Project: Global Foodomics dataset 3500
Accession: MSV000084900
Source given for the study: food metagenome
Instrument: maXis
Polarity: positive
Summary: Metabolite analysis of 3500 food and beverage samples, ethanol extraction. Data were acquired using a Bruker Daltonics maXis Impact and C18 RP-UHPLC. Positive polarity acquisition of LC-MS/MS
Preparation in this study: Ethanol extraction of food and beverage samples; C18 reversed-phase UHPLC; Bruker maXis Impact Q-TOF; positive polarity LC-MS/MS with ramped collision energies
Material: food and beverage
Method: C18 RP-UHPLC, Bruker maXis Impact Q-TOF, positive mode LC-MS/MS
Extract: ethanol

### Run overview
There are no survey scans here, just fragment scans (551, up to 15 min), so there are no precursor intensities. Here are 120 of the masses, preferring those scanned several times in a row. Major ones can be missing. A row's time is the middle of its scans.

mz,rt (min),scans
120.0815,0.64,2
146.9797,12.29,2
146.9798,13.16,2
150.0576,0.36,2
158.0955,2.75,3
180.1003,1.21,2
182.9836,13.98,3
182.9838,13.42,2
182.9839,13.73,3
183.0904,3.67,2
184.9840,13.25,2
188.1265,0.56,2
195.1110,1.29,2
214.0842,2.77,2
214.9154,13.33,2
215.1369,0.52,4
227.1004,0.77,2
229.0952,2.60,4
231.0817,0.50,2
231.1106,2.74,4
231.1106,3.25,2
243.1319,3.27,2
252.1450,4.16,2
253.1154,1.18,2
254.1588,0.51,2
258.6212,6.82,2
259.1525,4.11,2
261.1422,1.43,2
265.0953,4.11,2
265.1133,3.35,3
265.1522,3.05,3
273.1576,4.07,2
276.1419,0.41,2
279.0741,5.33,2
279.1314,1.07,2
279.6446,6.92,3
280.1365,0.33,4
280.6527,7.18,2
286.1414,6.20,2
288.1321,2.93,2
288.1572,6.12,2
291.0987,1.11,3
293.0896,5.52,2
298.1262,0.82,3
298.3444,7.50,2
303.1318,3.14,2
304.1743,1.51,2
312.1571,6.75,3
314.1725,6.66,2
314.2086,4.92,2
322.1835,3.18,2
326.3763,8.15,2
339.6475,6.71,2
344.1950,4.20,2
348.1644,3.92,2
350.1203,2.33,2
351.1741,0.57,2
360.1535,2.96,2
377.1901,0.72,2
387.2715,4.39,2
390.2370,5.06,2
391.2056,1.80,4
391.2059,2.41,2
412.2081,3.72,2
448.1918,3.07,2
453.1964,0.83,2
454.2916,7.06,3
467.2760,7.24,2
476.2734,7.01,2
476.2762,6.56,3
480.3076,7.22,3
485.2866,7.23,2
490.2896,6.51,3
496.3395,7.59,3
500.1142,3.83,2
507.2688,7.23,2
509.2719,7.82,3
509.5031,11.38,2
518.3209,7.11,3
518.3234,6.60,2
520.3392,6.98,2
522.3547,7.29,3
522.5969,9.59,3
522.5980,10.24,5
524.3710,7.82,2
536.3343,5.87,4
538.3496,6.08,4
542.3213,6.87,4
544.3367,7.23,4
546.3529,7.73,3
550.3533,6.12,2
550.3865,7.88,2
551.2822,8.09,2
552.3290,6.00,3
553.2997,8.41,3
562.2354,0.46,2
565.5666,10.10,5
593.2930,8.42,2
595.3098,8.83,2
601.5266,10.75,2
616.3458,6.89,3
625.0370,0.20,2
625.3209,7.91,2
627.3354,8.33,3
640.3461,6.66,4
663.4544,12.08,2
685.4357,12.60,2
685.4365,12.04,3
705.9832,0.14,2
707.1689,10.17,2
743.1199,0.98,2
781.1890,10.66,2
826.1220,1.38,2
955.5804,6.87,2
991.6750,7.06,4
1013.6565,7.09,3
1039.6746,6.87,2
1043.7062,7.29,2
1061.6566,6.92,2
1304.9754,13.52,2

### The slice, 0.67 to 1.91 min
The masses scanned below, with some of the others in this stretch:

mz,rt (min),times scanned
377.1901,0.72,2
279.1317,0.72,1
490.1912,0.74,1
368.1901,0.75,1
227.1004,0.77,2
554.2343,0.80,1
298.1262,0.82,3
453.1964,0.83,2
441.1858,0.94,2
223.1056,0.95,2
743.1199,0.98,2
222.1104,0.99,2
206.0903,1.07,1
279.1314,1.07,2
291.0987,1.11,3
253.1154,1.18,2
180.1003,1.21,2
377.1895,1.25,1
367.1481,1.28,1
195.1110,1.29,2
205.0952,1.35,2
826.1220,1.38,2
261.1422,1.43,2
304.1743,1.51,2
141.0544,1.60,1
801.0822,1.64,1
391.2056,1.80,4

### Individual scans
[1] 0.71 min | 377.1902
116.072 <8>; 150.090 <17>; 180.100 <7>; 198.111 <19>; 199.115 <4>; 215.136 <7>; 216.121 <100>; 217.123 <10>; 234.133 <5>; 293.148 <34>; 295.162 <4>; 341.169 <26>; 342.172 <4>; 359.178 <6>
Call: Ion C16H29N2O8+, likely [M+H]+ of C16H28N2O8; structure open. Likely class: Carboxylic acids and derivatives.
Fragment ions: m/z 359.178 C16H27N2O7+; m/z 341.169 C16H25N2O6+; m/z 293.148 C15H21N2O4+; m/z 234.133 C10H20NO5+; m/z 216.121 C10H18NO4+; m/z 198.111 C10H16NO3+; m/z 180.100 C10H14NO2+; m/z 150.090 C9H12NO+; m/z 116.072 C5H10NO2+
Ranked candidates for C16H28N2O8 [M+H]+: CC(C)C(NCC(=O)C(O)C(O)C(O)CO)C(=O)N1CCCC1C(=O)O (in silico) (14%); something else (86%)

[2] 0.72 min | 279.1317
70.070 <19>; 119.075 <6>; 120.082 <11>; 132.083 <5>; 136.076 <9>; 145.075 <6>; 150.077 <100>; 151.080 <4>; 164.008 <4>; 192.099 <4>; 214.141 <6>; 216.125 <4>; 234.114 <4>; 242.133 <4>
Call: Likely tyrosyl-proline, NC(Cc1ccc(O)cc1)C(=O)N1CCCC1C(=O)O or a close isomer (C14H18N2O4, [M+H]+). Likely class: Carboxylic acids and derivatives. This scan alone may not settle the call.
Fragment ions: m/z 150.077 C5H12NO4+; m/z 145.075 C9H9N2+; m/z 136.076 C8H10NO+; m/z 120.082 C8H10N+

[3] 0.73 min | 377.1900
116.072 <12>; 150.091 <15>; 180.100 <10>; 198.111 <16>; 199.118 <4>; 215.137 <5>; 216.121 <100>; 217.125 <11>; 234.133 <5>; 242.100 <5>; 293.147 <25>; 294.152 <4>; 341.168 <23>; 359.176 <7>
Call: Ion C16H29N2O8+, likely [M+H]+ of C16H28N2O8; structure open.
Fragment ions: m/z 359.176 C16H27N2O7+; m/z 341.168 C16H25N2O6+; m/z 293.147 C15H21N2O4+; m/z 242.100 C11H16NO5+; m/z 234.133 C10H20NO5+; m/z 216.121 C10H18NO4+; m/z 215.137 C10H19N2O3+; m/z 198.111 C10H16NO3+; m/z 180.100 C10H14NO2+; m/z 150.091 C9H12NO+; m/z 116.072 C5H10NO2+
Ranked candidates for C16H28N2O8 [M+H]+: CC(C)C(NCC(=O)C(O)C(O)C(O)CO)C(=O)N1CCCC1C(=O)O (in silico) (14%); something else (86%)

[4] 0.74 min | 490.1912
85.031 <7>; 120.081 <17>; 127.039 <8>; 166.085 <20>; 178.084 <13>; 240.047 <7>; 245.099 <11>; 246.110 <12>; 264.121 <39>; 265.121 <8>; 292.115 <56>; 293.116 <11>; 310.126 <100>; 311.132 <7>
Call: Ion C21H32NO12+, likely [M+H]+ of C21H31NO12; structure open. Likely class: Carboxylic acids and derivatives.
Fragment ions: m/z 310.126 C15H20NO6+; m/z 292.115 C15H18NO5+; m/z 265.121 C18H17O2+; m/z 264.121 C14H18NO4+; m/z 245.099 C11H17O6+; m/z 166.085 C9H12NO2+; m/z 127.039 C6H7O3+; m/z 120.081 C8H10N+
Ranked candidates for C21H31NO12 [M+H]+: O=C(O)C(Cc1ccccc1)NCC1(O)OCC(O)C(OC2OC(CO)C(O)C(O)C2O)C1O (24%); O=C(O)C(Cc1ccccc1)NCC1(O)OC(CO)C(OC2OC(CO)C(O)C(O)C2O)C1O (in silico) (6%); something else (70%)

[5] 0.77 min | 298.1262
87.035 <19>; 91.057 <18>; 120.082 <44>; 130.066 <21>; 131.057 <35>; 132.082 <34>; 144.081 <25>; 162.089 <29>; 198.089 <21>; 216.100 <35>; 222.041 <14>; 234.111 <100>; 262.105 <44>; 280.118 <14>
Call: Ion C14H20NO6+, likely [M+H]+ of C14H19NO6; structure open. Likely class: Carboxylic acids and derivatives.
Fragment ions: m/z 280.118 C14H18NO5+; m/z 262.105 C14H16NO4+; m/z 234.111 C13H16NO3+; m/z 216.100 C13H14NO2+; m/z 144.081 C10H10N+; m/z 132.082 C9H10N+; m/z 130.066 C9H8N+; m/z 120.082 C8H10N+
Ranked candidates for C14H19NO6 [M+H]+: O=C(O)C(Cc1ccccc1)NCC1(O)OCC(O)C1O (28%); O=CC(NC(Cc1ccccc1)C(=O)O)C(O)C(O)CO (in silico) (5%); O=C(O)C(Cc1ccccc1)N=CC(O)C(O)C(O)CO (in silico) (3%); something else (64%)

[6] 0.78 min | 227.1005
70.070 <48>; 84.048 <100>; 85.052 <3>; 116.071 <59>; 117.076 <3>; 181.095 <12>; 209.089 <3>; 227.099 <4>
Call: Composition C10H15N2O4+; not identified further. Some main peaks are unassigned, so the spectrum may be mixed.

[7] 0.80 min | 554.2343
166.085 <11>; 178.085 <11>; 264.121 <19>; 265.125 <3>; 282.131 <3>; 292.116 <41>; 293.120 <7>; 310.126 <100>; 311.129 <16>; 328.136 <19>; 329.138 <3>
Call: Formula candidates: C30H36NO9+, score 0.28.

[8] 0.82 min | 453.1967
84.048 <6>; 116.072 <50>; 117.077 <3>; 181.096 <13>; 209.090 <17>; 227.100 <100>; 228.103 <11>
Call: Composition C20H29N4O8+; not identified further.
Fragment ions: m/z 181.096 C9H13N2O2+; m/z 116.072 C5H10NO2+

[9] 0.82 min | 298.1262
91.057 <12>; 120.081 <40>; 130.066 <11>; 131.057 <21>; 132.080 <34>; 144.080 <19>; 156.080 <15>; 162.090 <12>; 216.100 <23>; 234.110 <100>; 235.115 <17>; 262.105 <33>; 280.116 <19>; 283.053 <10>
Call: Ion C14H20NO6+, likely [M+H]+ of C14H19NO6; structure open.
Fragment ions: m/z 280.116 C14H18NO5+; m/z 262.105 C14H16NO4+; m/z 216.100 C13H14NO2+; m/z 162.090 C10H12NO+; m/z 156.080 C11H10N+; m/z 144.080 C10H10N+; m/z 132.080 C9H10N+; m/z 130.066 C9H8N+; m/z 120.081 C8H10N+
Ranked candidates for C14H19NO6 [M+H]+: O=C(O)C(Cc1ccccc1)NCC1(O)OCC(O)C1O (28%); O=CC(NC(Cc1ccccc1)C(=O)O)C(O)C(O)CO (in silico) (5%); O=C(O)C(Cc1ccccc1)N=CC(O)C(O)C(O)CO (in silico) (3%); something else (64%)

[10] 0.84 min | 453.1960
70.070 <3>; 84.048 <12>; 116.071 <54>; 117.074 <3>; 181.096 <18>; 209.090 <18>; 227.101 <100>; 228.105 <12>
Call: Composition C20H29N4O8+; not identified further.
Fragment ions: m/z 181.096 C9H13N2O2+; m/z 116.071 C5H10NO2+

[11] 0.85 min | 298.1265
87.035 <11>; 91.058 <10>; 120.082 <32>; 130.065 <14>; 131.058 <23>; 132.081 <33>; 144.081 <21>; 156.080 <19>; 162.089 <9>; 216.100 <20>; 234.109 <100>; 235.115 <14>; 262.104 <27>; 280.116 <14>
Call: Ion C14H20NO6+, likely [M+H]+ of C14H19NO6; structure open.
Fragment ions: m/z 280.116 C14H18NO5+; m/z 262.104 C14H16NO4+; m/z 216.100 C13H14NO2+; m/z 156.080 C11H10N+; m/z 144.081 C10H10N+; m/z 132.081 C9H10N+; m/z 130.065 C9H8N+; m/z 120.082 C8H10N+
Ranked candidates for C14H19NO6 [M+H]+: O=C(O)C(Cc1ccccc1)NCC1(O)OCC(O)C1O (28%); O=CC(NC(Cc1ccccc1)C(=O)O)C(O)C(O)CO (in silico) (5%); O=C(O)C(Cc1ccccc1)N=CC(O)C(O)C(O)CO (in silico) (3%); something else (64%)

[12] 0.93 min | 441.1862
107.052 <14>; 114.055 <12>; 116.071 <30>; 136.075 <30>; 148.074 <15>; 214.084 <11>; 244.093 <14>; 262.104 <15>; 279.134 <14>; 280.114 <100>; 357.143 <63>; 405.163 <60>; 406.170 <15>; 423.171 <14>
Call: Ion C20H29N2O9+, likely [M+H]+ of C20H28N2O9; structure open.
Fragment ions: m/z 423.171 C20H27N2O8+; m/z 405.163 C20H25N2O7+; m/z 357.143 C19H21N2O5+; m/z 279.134 C14H19N2O4+; m/z 214.084 C13H12NO2+; m/z 148.074 C9H10NO+; m/z 136.075 C8H10NO+; m/z 116.071 C5H10NO2+; m/z 114.055 C5H8NO2+
Ranked candidates for C20H28N2O9 [M+H]+: O=C(CNC(Cc1ccc(O)cc1)C(=O)N1CCCC1C(=O)O)C(O)C(O)C(O)CO (in silico) (7%); O=C(O)C1CCCN1C(=O)C(Cc1ccc(O)cc1)NCC1(O)OC(CO)C(O)C1O (in silico) (6%); something else (87%)

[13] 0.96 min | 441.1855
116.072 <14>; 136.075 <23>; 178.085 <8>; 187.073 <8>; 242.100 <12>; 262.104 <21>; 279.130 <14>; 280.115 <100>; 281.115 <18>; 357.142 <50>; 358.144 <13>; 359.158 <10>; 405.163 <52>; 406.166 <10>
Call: Ion C20H29N2O9+, likely [M+H]+ of C20H28N2O9; structure open.
Fragment ions: m/z 405.163 C20H25N2O7+; m/z 359.158 C19H23N2O5+; m/z 357.142 C19H21N2O5+; m/z 280.115 C14H18NO5+; m/z 242.100 C11H16NO5+; m/z 187.073 C7H11N2O4+; m/z 178.085 C10H12NO2+; m/z 136.075 C8H10NO+; m/z 116.072 C5H10NO2+
Ranked candidates for C20H28N2O9 [M+H]+: O=C(CNC(Cc1ccc(O)cc1)C(=O)N1CCCC1C(=O)O)C(O)C(O)C(O)CO (in silico) (7%); O=C(O)C1CCCN1C(=O)C(Cc1ccc(O)cc1)NCC1(O)OC(CO)C(O)C1O (in silico) (6%); something else (87%)

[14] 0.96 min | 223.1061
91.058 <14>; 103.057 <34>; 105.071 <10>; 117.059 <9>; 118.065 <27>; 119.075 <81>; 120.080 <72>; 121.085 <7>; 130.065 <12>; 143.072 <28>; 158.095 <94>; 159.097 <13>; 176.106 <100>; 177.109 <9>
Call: Ion C11H15N2O3+, likely [M+H]+ of C11H14N2O3; structure open.

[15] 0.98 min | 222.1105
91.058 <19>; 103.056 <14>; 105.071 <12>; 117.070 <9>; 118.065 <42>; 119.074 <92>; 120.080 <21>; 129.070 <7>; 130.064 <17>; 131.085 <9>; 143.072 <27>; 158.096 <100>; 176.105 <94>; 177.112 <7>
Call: [M+H]+ of C12H15NO3; best candidate, uncertain: 2-(2-oxopropylamino)-3-phenylpropanoic acid, CC(=O)CNC(Cc1ccccc1)C(=O)O. Likely class: Carboxylic acids and derivatives.
Fragment ions: m/z 176.105 C11H14NO+; m/z 158.096 C11H12N+; m/z 131.085 C10H11+; m/z 130.064 C9H8N+; m/z 129.070 C10H9+; m/z 120.080 C8H10N+; m/z 118.065 C8H8N+; m/z 117.070 C9H9+; m/z 105.071 C8H9+
Ranked candidates for C12H15NO3 [M+H]+: 2-(2-oxopropylamino)-3-phenylpropanoic acid, CC(=O)CNC(Cc1ccccc1)C(=O)O (63%); something else (37%)

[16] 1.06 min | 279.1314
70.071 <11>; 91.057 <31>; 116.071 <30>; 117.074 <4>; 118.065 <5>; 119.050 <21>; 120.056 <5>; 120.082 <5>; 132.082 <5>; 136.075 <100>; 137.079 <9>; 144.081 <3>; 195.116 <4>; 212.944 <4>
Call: tyrosyl-proline, NC(Cc1ccc(O)cc1)C(=O)N1CCCC1C(=O)O or a close isomer (C14H18N2O4, [M+H]+). Likely class: Carboxylic acids and derivatives.
Fragment ions: m/z 136.075 C8H10NO+; m/z 132.082 C9H10N+; m/z 120.082 C8H10N+; m/z 119.050 C8H7O+; m/z 118.065 C8H8N+; m/z 116.071 C5H10NO2+

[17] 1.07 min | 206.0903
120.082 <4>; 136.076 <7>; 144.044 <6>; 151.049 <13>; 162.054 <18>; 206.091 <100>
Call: Formula candidates: C10H12N3O2+, score 0.73. If right, neutral C10H11N3O2, [M+H]+. Under C10H12N3O2+: fragments: 162.054 C9H8NO2+, 151.049 C7H7N2O2+, 144.044 C9H6NO+, 136.076 C8H10NO+, 120.082 C8H10N+.

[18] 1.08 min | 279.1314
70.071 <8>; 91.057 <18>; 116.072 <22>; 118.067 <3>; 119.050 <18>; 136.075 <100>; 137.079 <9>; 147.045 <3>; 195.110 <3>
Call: Formula C14H18N2O4, ion [M+H]+. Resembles tyrosyl-proline (NC(Cc1ccc(O)cc1)C(=O)N1CCCC1C(=O)O) but not peak for peak; possibly an isomer.
Fragment ions: m/z 147.045 C9H7O2+; m/z 136.075 C8H10NO+; m/z 119.050 C8H7O+; m/z 116.072 C5H10NO2+

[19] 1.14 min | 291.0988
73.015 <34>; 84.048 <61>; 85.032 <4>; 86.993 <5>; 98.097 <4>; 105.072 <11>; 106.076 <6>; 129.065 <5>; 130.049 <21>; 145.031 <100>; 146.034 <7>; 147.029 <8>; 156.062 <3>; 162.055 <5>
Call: Likely Glutamyl-S-allylcysteine, C=CCSCC(NC(=O)CCC(N)C(=O)O)C(=O)O (C11H18N2O5S, [M+H]+). Likely class: Carboxylic acids and derivatives.
Fragment ions: m/z 162.055 C9H8NO2+; m/z 147.029 C5H7O5+; m/z 145.031 C6H9O2S+; m/z 130.049 C5H8NO3+; m/z 129.065 C5H9N2O2+; m/z 98.097 C6H12N+
Ranked candidates for C11H18N2O5S [M+H]+: Glutamyl-S-allylcysteine, C=CCSCC(NC(=O)CCC(N)C(=O)O)C(=O)O (82%); something else (18%)

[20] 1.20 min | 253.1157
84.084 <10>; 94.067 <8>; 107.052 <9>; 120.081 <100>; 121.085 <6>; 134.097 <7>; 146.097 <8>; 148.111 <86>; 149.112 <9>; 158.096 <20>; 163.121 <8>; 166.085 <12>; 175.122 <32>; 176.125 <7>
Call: Tentative composition C12H17N2O4+.
Fragment ions: m/z 175.122 C11H15N2+; m/z 166.085 C9H12NO2+; m/z 163.121 C10H15N2+; m/z 158.096 C11H12N+; m/z 148.111 C10H14N+; m/z 146.097 C10H12N+; m/z 134.097 C9H12N+; m/z 120.081 C8H10N+

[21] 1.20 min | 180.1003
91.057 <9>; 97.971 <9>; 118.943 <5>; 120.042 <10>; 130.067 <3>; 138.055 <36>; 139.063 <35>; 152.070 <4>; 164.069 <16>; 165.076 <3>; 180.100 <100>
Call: Composition C10H14NO2+; not identified further.
Fragment ions: m/z 180.100 C10H14NO2+ precursor; m/z 164.069 C9H10NO2+; m/z 152.070 C8H10NO2+; m/z 138.055 C7H8NO2+
Ranked candidates for C10H13NO2 [M+H]+: Risocaine, CCCOC(=O)c1ccc(N)cc1 (12%); something else (88%)

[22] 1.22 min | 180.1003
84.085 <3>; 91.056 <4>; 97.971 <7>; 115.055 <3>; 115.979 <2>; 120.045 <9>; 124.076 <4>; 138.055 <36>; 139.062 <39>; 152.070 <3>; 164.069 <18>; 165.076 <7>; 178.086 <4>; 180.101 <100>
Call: Ion C10H14NO2+, likely [M+H]+ of C10H13NO2; structure open.
Fragment ions: m/z 180.101 C10H14NO2+ precursor; m/z 164.069 C9H10NO2+; m/z 152.070 C8H10NO2+; m/z 138.055 C7H8NO2+; m/z 124.076 C7H10NO+; m/z 120.045 C7H6NO+; m/z 115.055 C9H7+

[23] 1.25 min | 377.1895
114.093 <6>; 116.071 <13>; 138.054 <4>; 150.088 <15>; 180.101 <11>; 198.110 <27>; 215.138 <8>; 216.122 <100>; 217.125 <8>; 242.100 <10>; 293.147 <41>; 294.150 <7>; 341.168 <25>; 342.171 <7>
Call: Ion C16H29N2O8+, likely [M+H]+ of C16H28N2O8; structure open.
Fragment ions: m/z 341.168 C16H25N2O6+; m/z 293.147 C15H21N2O4+; m/z 242.100 C11H16NO5+; m/z 216.122 C10H18NO4+; m/z 215.138 C10H19N2O3+; m/z 198.110 C10H16NO3+; m/z 180.101 C10H14NO2+; m/z 138.054 C7H8NO2+; m/z 116.071 C5H10NO2+; m/z 114.093 C6H12NO+
Ranked candidates for C16H28N2O8 [M+H]+: CC(C)C(NCC(=O)C(O)C(O)C(O)CO)C(=O)N1CCCC1C(=O)O (in silico) (14%); something else (86%)

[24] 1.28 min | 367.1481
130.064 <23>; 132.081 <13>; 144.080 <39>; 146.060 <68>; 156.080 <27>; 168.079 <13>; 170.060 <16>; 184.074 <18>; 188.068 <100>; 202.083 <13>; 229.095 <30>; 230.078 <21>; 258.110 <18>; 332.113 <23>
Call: Level 3: C17H22N2O7 | [M+H]+ | 1-beta-D-Glucopyranosyl-L-tryptophan or isomer | NC(Cc1cn(C2OC(CO)C(O)C(O)C2O)c2ccccc12)C(=O)O.
Fragment ions: m/z 332.113 C17H18NO6+; m/z 258.110 C15H16NO3+; m/z 229.095 C13H13N2O2+; m/z 170.060 C11H8NO+; m/z 168.079 C12H10N+; m/z 156.080 C11H10N+; m/z 146.060 C9H8NO+; m/z 144.080 C10H10N+; m/z 132.081 C9H10N+; m/z 130.064 C9H8N+

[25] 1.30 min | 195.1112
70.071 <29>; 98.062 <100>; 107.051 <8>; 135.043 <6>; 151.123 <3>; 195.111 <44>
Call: Tentative composition C10H15N2O2+. The call may need more than this one scan. Some main peaks are unassigned, so the spectrum may be mixed.

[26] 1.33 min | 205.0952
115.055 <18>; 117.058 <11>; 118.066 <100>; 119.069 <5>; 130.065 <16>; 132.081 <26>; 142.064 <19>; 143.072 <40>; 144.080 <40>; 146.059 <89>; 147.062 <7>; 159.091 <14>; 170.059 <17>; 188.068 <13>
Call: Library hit: Tryptophan; C11H12N2O2; [M+H]+; NC(Cc1c[nH]c2ccccc12)C(=O)O.
Fragment ions: m/z 188.068 C11H10NO2+; m/z 170.059 C11H8NO+; m/z 159.091 C10H11N2+ tryptophan immonium; m/z 146.059 C9H8NO+; m/z 144.080 C10H10N+; m/z 142.064 C10H8N+; m/z 132.081 C9H10N+; m/z 130.065 C9H8N+ indolylmethyl (quinolinium); m/z 118.066 C8H8N+; m/z 115.055 C9H7+

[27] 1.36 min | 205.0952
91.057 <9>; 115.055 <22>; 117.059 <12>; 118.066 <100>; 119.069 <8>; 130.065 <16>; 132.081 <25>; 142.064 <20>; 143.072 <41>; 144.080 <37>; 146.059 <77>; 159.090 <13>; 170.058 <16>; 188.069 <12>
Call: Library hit: Tryptophan; C11H12N2O2; [M+H]+; [nH]1cc(CC(N)C(=O)O)c2ccccc12.
Fragment ions: m/z 188.069 C11H10NO2+; m/z 170.058 C11H8NO+; m/z 159.090 C10H11N2+ tryptophan immonium; m/z 146.059 C9H8NO+; m/z 144.080 C10H10N+; m/z 142.064 C10H8N+; m/z 132.081 C9H10N+; m/z 130.065 C9H8N+ indolylmethyl (quinolinium); m/z 118.066 C8H8N+; m/z 115.055 C9H7+

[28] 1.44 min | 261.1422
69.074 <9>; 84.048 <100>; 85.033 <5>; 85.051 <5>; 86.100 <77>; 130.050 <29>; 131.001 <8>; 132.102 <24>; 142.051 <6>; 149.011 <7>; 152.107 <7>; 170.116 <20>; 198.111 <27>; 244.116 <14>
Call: Composition C11H21N2O5+; not identified further. Some main peaks are unassigned, so the spectrum may be mixed.

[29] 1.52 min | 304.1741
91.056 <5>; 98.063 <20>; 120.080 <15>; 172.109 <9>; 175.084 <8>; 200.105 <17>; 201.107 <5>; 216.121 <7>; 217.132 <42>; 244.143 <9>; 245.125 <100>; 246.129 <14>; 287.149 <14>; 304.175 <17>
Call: Likely N=C(N)NCCCC1NC(=O)C(Cc2ccccc2)NC1=O or a close isomer (C15H21N5O2, [M+H]+). Likely class: Carboxylic acids and derivatives.
Fragment ions: m/z 304.175 C15H22N5O2+ precursor; m/z 287.149 C15H19N4O2+; m/z 245.125 C14H17N2O2+; m/z 244.143 C14H18N3O+; m/z 172.109 C7H14N3O2+; m/z 120.080 C8H10N+; m/z 91.056 C7H7+

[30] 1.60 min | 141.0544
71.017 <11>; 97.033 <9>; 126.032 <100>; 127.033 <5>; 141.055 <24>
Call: Ion C7H9O3+, likely [M+H]+ of C7H8O3; structure open.
Ranked candidates for C7H8O3 [M+H]+: Ethyl maltol, CCc1occc(=O)c1O (24%); 3-Methoxy-2-methyl-4H-pyran-4-one, COc1c(C)occc1=O (14%); 3-ethyl-5-hydroxypyran-4-one, CCc1cocc(O)c1=O (10%); something else (52%)

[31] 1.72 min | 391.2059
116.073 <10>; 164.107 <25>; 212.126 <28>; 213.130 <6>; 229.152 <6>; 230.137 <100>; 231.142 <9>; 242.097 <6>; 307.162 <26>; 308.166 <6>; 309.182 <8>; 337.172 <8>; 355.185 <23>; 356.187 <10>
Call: Ion C17H31N2O8+, likely [M+H]+ of C17H30N2O8; structure open.
Fragment ions: m/z 355.185 C17H27N2O6+; m/z 309.182 C16H25N2O4+; m/z 230.137 C11H20NO4+; m/z 229.152 C11H21N2O3+; m/z 212.126 C11H18NO3+; m/z 164.107 C10H14NO+
Ranked candidates for C17H30N2O8 [M+H]+: CC(C)CC(NCC(=O)C(O)C(O)C(O)CO)C(=O)N1CCCC1C(=O)O (in silico) (17%); CCC(C)C(NCC(=O)C(O)C(O)C(O)CO)C(=O)N1CCCC1C(=O)O (in silico) (3%); something else (80%)

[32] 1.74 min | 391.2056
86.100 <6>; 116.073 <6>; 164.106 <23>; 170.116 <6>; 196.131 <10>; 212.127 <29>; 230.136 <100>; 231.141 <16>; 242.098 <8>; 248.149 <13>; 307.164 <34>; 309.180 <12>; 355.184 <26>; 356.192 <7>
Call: Ion C17H31N2O8+, likely [M+H]+ of C17H30N2O8; structure open.
Fragment ions: m/z 355.184 C17H27N2O6+; m/z 309.180 C16H25N2O4+; m/z 307.164 C16H23N2O4+; m/z 248.149 C11H22NO5+; m/z 230.136 C11H20NO4+; m/z 212.127 C11H18NO3+; m/z 196.131 C11H18NO2+; m/z 170.116 C9H16NO2+; m/z 164.106 C10H14NO+
Ranked candidates for C17H30N2O8 [M+H]+: CC(C)CC(NCC(=O)C(O)C(O)C(O)CO)C(=O)N1CCCC1C(=O)O (in silico) (17%); CCC(C)C(NCC(=O)C(O)C(O)C(O)CO)C(=O)N1CCCC1C(=O)O (in silico) (3%); something else (80%)

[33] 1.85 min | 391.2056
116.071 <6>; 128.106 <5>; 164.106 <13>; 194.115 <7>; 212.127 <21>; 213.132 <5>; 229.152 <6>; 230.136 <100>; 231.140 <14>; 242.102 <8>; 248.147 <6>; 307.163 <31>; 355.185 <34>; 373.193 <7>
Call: Ion C17H31N2O8+, likely [M+H]+ of C17H30N2O8; structure open.
Fragment ions: m/z 373.193 C17H29N2O7+; m/z 355.185 C17H27N2O6+; m/z 307.163 C16H23N2O4+; m/z 248.147 C11H22NO5+; m/z 242.102 C11H16NO5+; m/z 230.136 C11H20NO4+; m/z 229.152 C11H21N2O3+; m/z 212.127 C11H18NO3+; m/z 164.106 C10H14NO+; m/z 128.106 C7H14NO+; m/z 116.071 C5H10NO2+
Ranked candidates for C17H30N2O8 [M+H]+: CC(C)CC(NCC(=O)C(O)C(O)C(O)CO)C(=O)N1CCCC1C(=O)O (in silico) (17%); CCC(C)C(NCC(=O)C(O)C(O)C(O)CO)C(=O)N1CCCC1C(=O)O (in silico) (3%); something else (80%)

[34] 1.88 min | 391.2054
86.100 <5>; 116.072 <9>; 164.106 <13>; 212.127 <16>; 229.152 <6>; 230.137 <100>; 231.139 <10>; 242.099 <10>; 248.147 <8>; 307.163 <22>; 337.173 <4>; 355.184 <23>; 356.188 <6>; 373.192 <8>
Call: Ion C17H31N2O8+, likely [M+H]+ of C17H30N2O8; structure open. Likely class: Carboxylic acids and derivatives.
Fragment ions: m/z 373.192 C17H29N2O7+; m/z 355.184 C17H27N2O6+; m/z 337.173 C17H25N2O5+; m/z 307.163 C16H23N2O4+; m/z 248.147 C11H22NO5+; m/z 230.137 C11H20NO4+; m/z 229.152 C11H21N2O3+; m/z 212.127 C11H18NO3+; m/z 164.106 C10H14NO+; m/z 116.072 C5H10NO2+
Ranked candidates for C17H30N2O8 [M+H]+: CC(C)CC(NCC(=O)C(O)C(O)C(O)CO)C(=O)N1CCCC1C(=O)O (in silico) (17%); CCC(C)C(NCC(=O)C(O)C(O)C(O)CO)C(=O)N1CCCC1C(=O)O (in silico) (3%); something else (80%)

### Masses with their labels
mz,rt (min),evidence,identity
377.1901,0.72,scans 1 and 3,probably C16H28N2O8 [M+H]+
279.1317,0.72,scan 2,"likely tyrosyl-proline or an isomer, C14H18N2O4 [M+H]+"
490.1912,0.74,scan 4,probably C21H31NO12 [M+H]+
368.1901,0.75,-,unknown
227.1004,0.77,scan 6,probably C10H15N2O4+ (the spectrum may be mixed)
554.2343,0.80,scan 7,unknown
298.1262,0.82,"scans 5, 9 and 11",probably C14H19NO6 [M+H]+
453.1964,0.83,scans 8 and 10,C20H29N4O8+
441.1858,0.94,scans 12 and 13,probably C20H28N2O9 [M+H]+
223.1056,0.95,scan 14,probably C11H14N2O3 [M+H]+
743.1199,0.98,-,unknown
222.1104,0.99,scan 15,"tentatively 2-(2-oxopropylamino)-3-phenylpropanoic acid, C12H15NO3 [M+H]+"
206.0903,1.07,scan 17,unknown
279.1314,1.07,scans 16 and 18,"tyrosyl-proline or an isomer, C14H18N2O4 [M+H]+"
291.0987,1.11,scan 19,"likely Glutamyl-S-allylcysteine, C11H18N2O5S [M+H]+"
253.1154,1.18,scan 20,tentatively C12H17N2O4+
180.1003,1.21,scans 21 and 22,probably C10H13NO2 [M+H]+
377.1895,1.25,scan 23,probably C16H28N2O8 [M+H]+
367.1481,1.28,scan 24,"tentatively 1-beta-D-Glucopyranosyl-L-tryptophan or an isomer, C17H22N2O7 [M+H]+"
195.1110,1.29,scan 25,tentatively C10H15N2O2+ (the spectrum may be mixed)
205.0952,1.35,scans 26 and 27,"putatively Tryptophan, C11H12N2O2 [M+H]+"
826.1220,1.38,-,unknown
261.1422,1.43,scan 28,probably C11H21N2O5+ (the spectrum may be mixed)
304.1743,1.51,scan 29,"likely N=C(N)NCCCC1NC(=O)C(Cc2ccccc2)NC1=O or an isomer, C15H21N5O2 [M+H]+"
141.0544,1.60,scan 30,probably C7H8O3 [M+H]+
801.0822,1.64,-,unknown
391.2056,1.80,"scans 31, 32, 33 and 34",probably C17H30N2O8 [M+H]+